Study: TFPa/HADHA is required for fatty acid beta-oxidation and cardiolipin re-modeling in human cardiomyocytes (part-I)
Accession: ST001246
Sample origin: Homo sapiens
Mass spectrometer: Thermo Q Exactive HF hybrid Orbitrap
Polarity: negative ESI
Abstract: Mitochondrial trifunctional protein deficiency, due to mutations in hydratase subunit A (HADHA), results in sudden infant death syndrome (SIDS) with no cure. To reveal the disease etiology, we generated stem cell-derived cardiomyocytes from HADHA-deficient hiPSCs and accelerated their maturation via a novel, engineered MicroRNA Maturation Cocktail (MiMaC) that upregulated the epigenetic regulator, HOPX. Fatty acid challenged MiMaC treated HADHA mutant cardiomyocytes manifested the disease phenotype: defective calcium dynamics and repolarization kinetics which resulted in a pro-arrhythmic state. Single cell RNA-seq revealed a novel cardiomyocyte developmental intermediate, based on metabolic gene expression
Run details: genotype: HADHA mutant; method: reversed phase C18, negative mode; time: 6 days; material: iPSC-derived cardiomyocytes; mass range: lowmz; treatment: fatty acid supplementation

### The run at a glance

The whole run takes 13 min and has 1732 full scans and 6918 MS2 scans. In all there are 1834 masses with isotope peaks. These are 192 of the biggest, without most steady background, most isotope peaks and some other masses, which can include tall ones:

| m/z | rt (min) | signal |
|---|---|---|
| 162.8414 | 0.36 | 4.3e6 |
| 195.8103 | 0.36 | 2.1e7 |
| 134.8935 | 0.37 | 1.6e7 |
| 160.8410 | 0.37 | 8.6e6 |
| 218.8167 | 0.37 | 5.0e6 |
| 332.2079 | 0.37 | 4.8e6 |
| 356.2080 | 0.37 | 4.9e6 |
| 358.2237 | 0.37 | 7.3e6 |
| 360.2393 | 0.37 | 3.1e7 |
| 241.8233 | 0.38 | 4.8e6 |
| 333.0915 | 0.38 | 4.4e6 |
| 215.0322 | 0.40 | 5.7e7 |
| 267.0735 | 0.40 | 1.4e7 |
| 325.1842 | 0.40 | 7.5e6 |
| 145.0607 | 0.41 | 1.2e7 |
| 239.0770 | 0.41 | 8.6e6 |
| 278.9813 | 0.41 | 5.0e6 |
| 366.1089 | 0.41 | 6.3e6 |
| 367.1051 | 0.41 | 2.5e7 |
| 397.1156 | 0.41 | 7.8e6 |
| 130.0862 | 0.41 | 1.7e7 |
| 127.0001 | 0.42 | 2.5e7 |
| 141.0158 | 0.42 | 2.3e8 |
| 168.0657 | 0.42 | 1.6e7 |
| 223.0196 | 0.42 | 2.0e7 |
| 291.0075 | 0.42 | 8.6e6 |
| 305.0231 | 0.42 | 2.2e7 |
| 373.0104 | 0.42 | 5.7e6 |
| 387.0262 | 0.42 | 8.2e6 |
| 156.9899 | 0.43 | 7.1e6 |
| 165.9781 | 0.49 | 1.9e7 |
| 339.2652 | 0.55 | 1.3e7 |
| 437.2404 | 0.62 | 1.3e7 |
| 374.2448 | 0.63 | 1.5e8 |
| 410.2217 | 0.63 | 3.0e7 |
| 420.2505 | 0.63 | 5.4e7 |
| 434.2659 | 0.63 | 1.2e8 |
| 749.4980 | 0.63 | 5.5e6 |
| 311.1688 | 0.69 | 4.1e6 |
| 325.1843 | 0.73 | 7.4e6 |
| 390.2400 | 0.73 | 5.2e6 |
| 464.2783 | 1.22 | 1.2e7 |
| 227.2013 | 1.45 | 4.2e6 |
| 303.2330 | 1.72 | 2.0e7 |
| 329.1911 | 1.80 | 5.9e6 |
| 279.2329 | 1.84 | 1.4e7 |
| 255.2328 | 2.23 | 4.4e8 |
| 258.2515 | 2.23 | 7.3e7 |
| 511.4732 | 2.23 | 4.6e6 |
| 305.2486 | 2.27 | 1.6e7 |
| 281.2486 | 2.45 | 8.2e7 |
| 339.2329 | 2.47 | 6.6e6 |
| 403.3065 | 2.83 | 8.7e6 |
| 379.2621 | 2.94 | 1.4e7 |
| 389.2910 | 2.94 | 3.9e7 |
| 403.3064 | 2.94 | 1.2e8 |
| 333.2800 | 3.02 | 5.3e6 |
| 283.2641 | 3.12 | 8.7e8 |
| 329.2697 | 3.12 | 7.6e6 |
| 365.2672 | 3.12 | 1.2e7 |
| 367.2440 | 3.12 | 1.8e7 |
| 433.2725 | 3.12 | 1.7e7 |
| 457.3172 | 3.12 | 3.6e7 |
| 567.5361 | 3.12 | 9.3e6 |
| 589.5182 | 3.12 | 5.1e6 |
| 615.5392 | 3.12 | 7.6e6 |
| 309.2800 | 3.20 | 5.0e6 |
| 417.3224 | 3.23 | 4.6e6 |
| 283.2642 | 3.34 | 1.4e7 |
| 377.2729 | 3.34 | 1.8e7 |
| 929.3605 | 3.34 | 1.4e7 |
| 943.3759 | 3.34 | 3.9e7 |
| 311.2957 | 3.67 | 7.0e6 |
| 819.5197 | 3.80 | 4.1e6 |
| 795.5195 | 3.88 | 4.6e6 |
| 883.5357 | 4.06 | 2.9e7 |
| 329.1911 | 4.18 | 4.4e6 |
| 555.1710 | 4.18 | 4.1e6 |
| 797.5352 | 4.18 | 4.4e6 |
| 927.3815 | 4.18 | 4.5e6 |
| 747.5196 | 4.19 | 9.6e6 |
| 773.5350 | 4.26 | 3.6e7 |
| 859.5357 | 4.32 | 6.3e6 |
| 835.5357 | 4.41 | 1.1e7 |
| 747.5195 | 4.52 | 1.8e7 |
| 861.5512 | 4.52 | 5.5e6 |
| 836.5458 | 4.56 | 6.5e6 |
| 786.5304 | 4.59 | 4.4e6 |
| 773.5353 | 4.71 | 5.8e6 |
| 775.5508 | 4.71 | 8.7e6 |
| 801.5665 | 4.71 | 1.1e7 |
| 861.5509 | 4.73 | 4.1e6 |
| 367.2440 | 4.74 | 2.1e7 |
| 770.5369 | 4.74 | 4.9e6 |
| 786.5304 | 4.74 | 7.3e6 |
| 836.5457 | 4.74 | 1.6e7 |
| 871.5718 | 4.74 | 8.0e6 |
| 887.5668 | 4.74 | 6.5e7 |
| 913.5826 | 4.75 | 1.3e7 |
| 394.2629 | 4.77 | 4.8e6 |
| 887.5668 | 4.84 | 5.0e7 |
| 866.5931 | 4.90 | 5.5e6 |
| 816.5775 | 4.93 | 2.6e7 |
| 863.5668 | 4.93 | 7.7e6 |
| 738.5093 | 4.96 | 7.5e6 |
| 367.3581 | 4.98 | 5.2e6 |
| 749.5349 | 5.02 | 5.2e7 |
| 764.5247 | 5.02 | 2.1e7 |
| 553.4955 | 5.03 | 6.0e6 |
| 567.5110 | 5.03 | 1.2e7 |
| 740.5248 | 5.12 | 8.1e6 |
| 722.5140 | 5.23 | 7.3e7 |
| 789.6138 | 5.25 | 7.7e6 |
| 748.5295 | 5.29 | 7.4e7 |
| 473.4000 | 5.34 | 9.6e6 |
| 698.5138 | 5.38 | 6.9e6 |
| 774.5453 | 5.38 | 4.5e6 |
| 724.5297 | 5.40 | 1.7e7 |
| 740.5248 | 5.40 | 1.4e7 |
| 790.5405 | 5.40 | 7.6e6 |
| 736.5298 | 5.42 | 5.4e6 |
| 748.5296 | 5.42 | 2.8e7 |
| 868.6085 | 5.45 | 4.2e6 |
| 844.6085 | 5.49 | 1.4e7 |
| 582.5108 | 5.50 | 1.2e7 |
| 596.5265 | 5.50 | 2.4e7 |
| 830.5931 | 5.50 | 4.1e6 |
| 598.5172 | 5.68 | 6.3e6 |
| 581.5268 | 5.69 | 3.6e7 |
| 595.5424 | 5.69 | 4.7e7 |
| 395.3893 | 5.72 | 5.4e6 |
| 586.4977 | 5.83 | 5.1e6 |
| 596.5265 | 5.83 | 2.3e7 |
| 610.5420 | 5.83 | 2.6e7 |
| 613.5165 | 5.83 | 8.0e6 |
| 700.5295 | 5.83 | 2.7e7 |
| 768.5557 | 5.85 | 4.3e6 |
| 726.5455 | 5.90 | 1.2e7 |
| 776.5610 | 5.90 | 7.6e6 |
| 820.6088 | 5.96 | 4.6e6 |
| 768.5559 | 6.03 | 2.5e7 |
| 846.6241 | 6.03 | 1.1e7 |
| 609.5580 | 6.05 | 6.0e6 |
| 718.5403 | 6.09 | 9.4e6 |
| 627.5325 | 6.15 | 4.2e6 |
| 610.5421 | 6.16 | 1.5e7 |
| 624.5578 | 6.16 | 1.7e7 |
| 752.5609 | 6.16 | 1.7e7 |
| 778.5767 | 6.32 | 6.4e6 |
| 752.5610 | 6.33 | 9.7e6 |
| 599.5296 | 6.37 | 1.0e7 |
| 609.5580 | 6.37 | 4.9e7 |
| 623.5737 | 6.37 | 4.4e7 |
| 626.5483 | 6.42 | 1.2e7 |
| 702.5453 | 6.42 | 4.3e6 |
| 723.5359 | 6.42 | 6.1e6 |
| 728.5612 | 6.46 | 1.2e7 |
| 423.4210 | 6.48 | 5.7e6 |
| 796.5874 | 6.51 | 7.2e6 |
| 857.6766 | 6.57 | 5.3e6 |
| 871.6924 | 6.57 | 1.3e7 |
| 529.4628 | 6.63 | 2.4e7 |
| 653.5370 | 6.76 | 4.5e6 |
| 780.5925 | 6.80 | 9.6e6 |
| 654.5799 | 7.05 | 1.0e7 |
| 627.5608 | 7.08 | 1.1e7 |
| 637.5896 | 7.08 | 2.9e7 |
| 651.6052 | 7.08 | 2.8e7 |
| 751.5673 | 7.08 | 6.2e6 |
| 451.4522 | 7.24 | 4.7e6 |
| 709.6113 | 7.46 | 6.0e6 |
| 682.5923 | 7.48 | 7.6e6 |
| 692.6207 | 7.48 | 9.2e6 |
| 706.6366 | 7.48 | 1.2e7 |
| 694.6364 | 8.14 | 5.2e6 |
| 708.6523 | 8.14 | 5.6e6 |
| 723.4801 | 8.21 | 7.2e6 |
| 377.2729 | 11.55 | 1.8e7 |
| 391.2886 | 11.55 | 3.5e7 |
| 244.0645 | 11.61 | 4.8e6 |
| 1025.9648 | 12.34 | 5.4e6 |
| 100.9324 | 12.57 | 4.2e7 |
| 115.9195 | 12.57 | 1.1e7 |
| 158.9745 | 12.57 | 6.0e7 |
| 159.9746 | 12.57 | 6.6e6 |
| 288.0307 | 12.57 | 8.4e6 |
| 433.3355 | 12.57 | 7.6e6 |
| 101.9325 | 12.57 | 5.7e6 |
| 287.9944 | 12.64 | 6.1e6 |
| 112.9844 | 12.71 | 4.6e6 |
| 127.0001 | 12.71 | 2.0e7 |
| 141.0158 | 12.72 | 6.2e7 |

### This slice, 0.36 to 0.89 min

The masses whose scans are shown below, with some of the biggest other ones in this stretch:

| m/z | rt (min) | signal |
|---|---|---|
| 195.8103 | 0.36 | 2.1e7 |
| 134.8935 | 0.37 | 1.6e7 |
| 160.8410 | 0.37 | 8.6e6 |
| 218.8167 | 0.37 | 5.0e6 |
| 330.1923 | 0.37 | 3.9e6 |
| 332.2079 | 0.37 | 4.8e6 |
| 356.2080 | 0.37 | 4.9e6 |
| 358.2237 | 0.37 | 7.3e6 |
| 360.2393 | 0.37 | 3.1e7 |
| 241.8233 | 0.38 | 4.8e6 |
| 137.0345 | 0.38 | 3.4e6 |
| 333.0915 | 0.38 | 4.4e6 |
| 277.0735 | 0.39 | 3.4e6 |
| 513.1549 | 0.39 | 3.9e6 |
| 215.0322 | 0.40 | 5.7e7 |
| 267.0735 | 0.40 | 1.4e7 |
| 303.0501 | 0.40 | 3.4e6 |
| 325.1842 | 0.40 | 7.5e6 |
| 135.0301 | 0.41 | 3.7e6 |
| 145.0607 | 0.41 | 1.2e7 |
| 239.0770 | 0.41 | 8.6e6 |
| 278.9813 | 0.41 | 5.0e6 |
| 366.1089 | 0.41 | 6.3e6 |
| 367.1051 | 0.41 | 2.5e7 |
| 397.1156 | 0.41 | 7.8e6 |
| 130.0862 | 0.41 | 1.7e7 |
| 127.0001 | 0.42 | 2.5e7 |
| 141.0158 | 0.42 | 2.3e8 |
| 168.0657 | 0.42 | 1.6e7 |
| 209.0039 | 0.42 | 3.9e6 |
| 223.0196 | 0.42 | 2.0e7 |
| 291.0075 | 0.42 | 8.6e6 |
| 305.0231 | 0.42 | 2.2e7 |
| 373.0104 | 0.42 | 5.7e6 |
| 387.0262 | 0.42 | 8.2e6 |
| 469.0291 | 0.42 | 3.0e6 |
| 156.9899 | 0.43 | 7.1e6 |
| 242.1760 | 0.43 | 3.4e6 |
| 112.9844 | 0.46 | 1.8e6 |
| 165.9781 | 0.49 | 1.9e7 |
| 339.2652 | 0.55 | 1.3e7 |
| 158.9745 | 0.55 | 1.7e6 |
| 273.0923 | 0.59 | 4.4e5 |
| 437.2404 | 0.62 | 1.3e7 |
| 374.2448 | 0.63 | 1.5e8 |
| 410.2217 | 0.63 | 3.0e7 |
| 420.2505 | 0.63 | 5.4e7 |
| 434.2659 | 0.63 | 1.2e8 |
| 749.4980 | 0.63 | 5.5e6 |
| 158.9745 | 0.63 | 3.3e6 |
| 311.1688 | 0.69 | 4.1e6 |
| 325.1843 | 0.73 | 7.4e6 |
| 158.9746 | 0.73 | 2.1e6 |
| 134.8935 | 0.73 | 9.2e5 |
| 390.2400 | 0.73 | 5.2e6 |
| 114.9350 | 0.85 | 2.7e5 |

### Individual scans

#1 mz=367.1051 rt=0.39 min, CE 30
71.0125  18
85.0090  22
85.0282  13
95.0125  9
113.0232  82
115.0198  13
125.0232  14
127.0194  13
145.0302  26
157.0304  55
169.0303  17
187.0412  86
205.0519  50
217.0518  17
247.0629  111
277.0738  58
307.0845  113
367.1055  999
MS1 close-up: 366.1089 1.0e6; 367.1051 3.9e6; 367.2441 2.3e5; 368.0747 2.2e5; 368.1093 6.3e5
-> Precursor loses C2H4O2 to 307.0845, C6H10O5 to 205.0519, C6H12O6 to 187.0412. No confident formula. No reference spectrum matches.

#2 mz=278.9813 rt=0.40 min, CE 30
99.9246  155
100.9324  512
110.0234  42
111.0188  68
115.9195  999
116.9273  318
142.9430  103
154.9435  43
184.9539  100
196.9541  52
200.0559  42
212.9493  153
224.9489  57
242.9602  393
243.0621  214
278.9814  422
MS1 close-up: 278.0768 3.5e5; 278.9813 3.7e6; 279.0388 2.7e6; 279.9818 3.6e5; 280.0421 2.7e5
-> Likely inorganic or metal-containing ion. (p = 0.80)

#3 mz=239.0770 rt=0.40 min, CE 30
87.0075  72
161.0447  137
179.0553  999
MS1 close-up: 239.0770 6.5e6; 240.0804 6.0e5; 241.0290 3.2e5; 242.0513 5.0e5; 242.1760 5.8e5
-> Likely myo-Inositol, OC1C(O)C(O)C(O)C(O)C1O or a close isomer (C6H12O6, [M+CH3COO]-). (p = 0.72). Class: Organooxygen compounds.
Fragment ions: 161.0447 C6H9O5-; 179.0553 C6H11O6-

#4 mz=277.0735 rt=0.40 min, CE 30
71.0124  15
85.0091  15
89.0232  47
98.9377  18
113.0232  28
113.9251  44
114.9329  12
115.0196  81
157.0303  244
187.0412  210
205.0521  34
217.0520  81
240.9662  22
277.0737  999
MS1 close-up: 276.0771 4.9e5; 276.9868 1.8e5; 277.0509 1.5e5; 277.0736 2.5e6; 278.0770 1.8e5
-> Precursor loses C2H4O2 to 217.0520, C6H10O5 to 115.0196. No confident formula. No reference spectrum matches.

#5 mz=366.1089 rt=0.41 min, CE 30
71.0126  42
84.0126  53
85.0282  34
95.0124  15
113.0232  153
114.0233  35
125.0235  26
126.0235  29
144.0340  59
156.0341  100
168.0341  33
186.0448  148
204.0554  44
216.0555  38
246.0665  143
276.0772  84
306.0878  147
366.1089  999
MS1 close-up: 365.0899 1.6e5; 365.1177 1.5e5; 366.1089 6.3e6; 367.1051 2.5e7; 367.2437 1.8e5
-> Precursor loses C2H4O2 to 306.0878, C6H10O5 to 204.0554, C6H12O6 to 186.0448. No confident formula. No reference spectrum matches.

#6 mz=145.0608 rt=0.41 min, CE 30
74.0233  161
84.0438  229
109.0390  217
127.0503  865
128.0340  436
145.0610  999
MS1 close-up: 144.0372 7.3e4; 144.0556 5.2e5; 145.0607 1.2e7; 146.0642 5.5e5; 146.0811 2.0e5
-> Precursor loses NH3 to 128.0340, H2O to 127.0503, 2 H2O to 109.0390. No confident formula. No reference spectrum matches.

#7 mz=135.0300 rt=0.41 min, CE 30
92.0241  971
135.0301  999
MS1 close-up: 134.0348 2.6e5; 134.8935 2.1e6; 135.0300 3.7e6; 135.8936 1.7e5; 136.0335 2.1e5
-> Ion formula probably C4H7O5-. A better scan would help confirm this.

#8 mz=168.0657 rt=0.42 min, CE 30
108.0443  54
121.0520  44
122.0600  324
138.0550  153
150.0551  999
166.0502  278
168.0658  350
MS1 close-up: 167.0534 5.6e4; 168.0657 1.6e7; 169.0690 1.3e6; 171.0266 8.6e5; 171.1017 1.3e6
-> Precursor loses H2O to 150.0551, CH2O to 138.0550, CH2O2 to 122.0600. No confident formula. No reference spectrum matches.

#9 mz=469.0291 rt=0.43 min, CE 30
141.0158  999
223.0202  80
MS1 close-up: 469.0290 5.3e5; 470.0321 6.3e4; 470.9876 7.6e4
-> Reads as salt cluster ion (C12H18O12Na5-). (p = 0.52)

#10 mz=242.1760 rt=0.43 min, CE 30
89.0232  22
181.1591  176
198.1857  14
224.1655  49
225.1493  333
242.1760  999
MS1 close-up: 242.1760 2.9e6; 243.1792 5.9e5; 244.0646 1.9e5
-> Ion C13H24NO3-, likely [M-H]- of C13H25NO3; structure open. (p = 1.00). Class: Fatty Acyls.
Possible structures for C13H25NO3 [M-H]- (probability): 13-amino-13-oxotridecanoic acid, NC(=O)CCCCCCCCCCCC(=O)O (in silico) (0.17); not listed (0.83)
Fragment ions: 181.1591 C12H21O-; 198.1857 C12H24NO-; 224.1655 C13H22NO2-; 225.1493 C13H21O3-; 242.1760 precursor

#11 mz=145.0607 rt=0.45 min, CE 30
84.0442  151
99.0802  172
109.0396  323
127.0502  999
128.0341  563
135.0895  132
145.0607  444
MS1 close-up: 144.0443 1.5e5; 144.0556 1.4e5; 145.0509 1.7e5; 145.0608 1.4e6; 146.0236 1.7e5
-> Precursor loses NH3 to 128.0341, H2O to 127.0502, 2 H2O to 109.0396. No confident formula. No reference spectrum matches.

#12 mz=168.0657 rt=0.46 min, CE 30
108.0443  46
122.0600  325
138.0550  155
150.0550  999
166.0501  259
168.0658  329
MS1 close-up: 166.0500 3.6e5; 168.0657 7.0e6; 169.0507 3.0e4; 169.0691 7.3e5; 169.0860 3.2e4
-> Precursor loses H2O to 150.0550, CH2O to 138.0550, CH2O2 to 122.0600. No confident formula. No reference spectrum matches.

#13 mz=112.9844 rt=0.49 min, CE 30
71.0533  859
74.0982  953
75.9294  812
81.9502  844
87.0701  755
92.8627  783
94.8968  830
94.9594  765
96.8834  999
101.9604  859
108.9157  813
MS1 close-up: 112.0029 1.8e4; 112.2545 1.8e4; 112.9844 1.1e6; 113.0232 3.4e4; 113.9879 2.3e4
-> Likely inorganic or metal-containing ion. (p = 0.65)

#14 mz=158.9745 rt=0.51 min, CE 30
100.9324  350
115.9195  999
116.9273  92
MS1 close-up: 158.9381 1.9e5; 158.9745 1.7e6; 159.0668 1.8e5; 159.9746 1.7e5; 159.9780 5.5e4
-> Likely inorganic or metal-containing ion. (p = 0.80)

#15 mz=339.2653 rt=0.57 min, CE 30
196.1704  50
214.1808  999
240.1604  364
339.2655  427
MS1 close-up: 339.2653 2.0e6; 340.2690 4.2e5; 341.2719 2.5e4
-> Likely CUDA (internal standard), O=C(O)CCCCCCCCCCCNC(=O)NC1CCCCC1 or a close isomer (C19H36N2O3, [M-H]-). (p = 0.75).
Fragment ions: 196.1704 C12H22NO-; 214.1808 C12H24NO2-; 240.1604 C13H22NO3-; 339.2655 precursor

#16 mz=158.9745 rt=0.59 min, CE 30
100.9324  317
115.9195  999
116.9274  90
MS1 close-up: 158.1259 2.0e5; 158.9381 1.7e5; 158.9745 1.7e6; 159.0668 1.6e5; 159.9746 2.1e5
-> Likely inorganic or metal-containing ion. (p = 0.80)

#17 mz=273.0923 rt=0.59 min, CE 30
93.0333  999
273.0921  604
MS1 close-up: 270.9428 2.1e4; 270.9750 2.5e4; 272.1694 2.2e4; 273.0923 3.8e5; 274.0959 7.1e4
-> Candidate ion formulas, none certain: C14H14ClN4- 0.10. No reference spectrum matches.

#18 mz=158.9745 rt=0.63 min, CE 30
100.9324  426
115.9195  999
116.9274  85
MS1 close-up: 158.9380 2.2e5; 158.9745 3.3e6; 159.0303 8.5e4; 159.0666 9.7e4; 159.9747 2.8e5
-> Likely inorganic or metal-containing ion. (p = 0.80)

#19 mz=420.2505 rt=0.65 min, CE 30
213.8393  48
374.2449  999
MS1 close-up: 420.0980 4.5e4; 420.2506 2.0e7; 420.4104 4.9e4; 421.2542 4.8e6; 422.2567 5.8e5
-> Ion formula probably C22H34N3O5-. A better scan would help confirm this. (p = 0.81).
Fragment ions: 374.2449 C21H32N3O3-

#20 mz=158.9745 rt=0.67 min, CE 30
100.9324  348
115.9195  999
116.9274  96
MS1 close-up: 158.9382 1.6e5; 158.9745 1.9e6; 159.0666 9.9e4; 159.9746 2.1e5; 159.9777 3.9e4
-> Likely inorganic or metal-containing ion. (p = 0.80)

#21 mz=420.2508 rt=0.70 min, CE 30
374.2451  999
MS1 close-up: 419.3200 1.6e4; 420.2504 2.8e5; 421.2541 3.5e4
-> Ion formula probably C22H34N3O5-. (p = 0.53).
Fragment ions: 374.2451 C21H32N3O3-

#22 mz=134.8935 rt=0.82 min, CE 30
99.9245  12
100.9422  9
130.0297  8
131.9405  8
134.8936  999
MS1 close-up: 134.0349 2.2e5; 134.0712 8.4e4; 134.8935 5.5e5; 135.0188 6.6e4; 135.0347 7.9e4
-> Likely inorganic or metal-containing ion. (p = 0.65)

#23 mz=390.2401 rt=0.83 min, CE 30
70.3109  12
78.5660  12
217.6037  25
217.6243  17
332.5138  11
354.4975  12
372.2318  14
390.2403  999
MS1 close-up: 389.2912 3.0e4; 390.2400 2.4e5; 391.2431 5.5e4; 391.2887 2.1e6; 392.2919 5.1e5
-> Ion formula probably C21H32N3O4-. A better scan would help confirm this.

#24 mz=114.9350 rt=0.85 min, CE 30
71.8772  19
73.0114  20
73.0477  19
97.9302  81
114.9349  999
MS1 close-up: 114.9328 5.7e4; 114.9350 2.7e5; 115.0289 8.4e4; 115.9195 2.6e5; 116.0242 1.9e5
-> Likely inorganic or metal-containing ion. (p = 0.65)

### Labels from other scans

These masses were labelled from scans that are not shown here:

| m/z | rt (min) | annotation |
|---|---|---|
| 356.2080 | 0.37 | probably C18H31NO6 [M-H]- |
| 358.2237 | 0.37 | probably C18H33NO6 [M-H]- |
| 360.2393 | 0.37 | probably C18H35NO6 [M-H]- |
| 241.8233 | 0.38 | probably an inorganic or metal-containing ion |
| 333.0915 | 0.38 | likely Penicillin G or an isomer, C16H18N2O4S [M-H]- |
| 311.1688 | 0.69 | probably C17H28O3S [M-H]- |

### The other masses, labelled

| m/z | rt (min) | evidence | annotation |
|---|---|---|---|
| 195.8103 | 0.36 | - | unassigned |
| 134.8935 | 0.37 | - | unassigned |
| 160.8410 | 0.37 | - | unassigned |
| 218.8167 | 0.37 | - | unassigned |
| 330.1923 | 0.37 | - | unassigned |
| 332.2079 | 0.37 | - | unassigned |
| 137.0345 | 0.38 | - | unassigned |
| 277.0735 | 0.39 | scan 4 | unassigned |
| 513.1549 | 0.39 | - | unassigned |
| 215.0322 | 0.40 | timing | probably [M+Cl]- of the molecule that gives 239.0770 (likely myo-Inositol or an isomer) |
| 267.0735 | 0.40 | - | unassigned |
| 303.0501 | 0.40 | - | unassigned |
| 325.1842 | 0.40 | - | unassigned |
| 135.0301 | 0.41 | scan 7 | tentatively C4H7O5- |
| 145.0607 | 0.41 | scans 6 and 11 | unassigned |
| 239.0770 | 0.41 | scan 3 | likely myo-Inositol or an isomer, C6H12O6 [M+CH3COO]- |
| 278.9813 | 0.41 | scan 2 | probably an inorganic or metal-containing ion |
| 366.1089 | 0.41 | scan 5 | unassigned |
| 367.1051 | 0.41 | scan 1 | unassigned |
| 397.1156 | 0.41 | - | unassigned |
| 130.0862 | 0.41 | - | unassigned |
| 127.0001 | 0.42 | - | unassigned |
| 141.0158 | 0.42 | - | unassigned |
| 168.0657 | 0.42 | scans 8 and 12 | unassigned |
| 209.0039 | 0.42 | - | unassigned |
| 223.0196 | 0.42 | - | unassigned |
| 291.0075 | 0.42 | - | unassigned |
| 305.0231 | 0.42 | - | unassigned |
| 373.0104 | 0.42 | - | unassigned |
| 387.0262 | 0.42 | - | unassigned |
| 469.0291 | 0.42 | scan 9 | probably a salt cluster ion |
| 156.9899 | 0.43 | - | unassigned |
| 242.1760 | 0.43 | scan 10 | probably C13H25NO3 [M-H]- |
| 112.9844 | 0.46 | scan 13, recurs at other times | probably an inorganic or metal-containing ion (perhaps background, or a peak's tail) |
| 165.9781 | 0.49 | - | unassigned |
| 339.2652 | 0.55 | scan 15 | likely CUDA (internal standard) or an isomer, C19H36N2O3 [M-H]-, often an added standard |
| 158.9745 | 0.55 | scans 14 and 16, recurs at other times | probably an inorganic or metal-containing ion (perhaps background, or a peak's tail) |
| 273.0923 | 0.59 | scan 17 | unassigned |
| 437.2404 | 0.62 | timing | probably [M+NO3]- of the molecule that gives 420.2505 (tentatively C21H33N3O3) |
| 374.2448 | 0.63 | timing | probably [M-H]- of the molecule that gives 420.2505 (tentatively C21H33N3O3) |
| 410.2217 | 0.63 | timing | probably [M+Cl]- of the molecule that gives 420.2505 (tentatively C21H33N3O3) |
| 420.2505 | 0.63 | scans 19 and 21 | tentatively C22H34N3O5-, which with 374.2448, 434.2659, 410.2217, 437.2404 and 749.4980 fits [M+HCOO]- of C21H33N3O3 |
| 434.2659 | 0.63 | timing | probably [M+CH3COO]- of the molecule that gives 420.2505 (tentatively C21H33N3O3) |
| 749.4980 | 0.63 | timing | probably [2M-H]- of the molecule that gives 420.2505 (tentatively C21H33N3O3) |
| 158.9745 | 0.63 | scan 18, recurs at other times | probably an inorganic or metal-containing ion (perhaps background, or a peak's tail) |
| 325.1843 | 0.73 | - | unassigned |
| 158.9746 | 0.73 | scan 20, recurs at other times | probably an inorganic or metal-containing ion (perhaps background, or a peak's tail) |
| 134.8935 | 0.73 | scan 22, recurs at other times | probably an inorganic or metal-containing ion (perhaps background, or a peak's tail) |
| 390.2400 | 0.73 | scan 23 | tentatively C21H32N3O4- |
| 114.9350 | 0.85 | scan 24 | probably an inorganic or metal-containing ion |

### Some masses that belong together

- At 0.41 min, 2 masses probably come from one molecule, likely myo-Inositol or an isomer (C6H12O6): 239.0770 [M+CH3COO]- and 215.0322 [M+Cl]-.
- At 0.63 min, 6 masses probably come from one molecule, C21H33N3O3: 420.2505 [M+HCOO]-, 374.2448 [M-H]-, 434.2659 [M+CH3COO]-, 410.2217 [M+Cl]-, 437.2404 [M+NO3]- and 749.4980 [2M-H]-.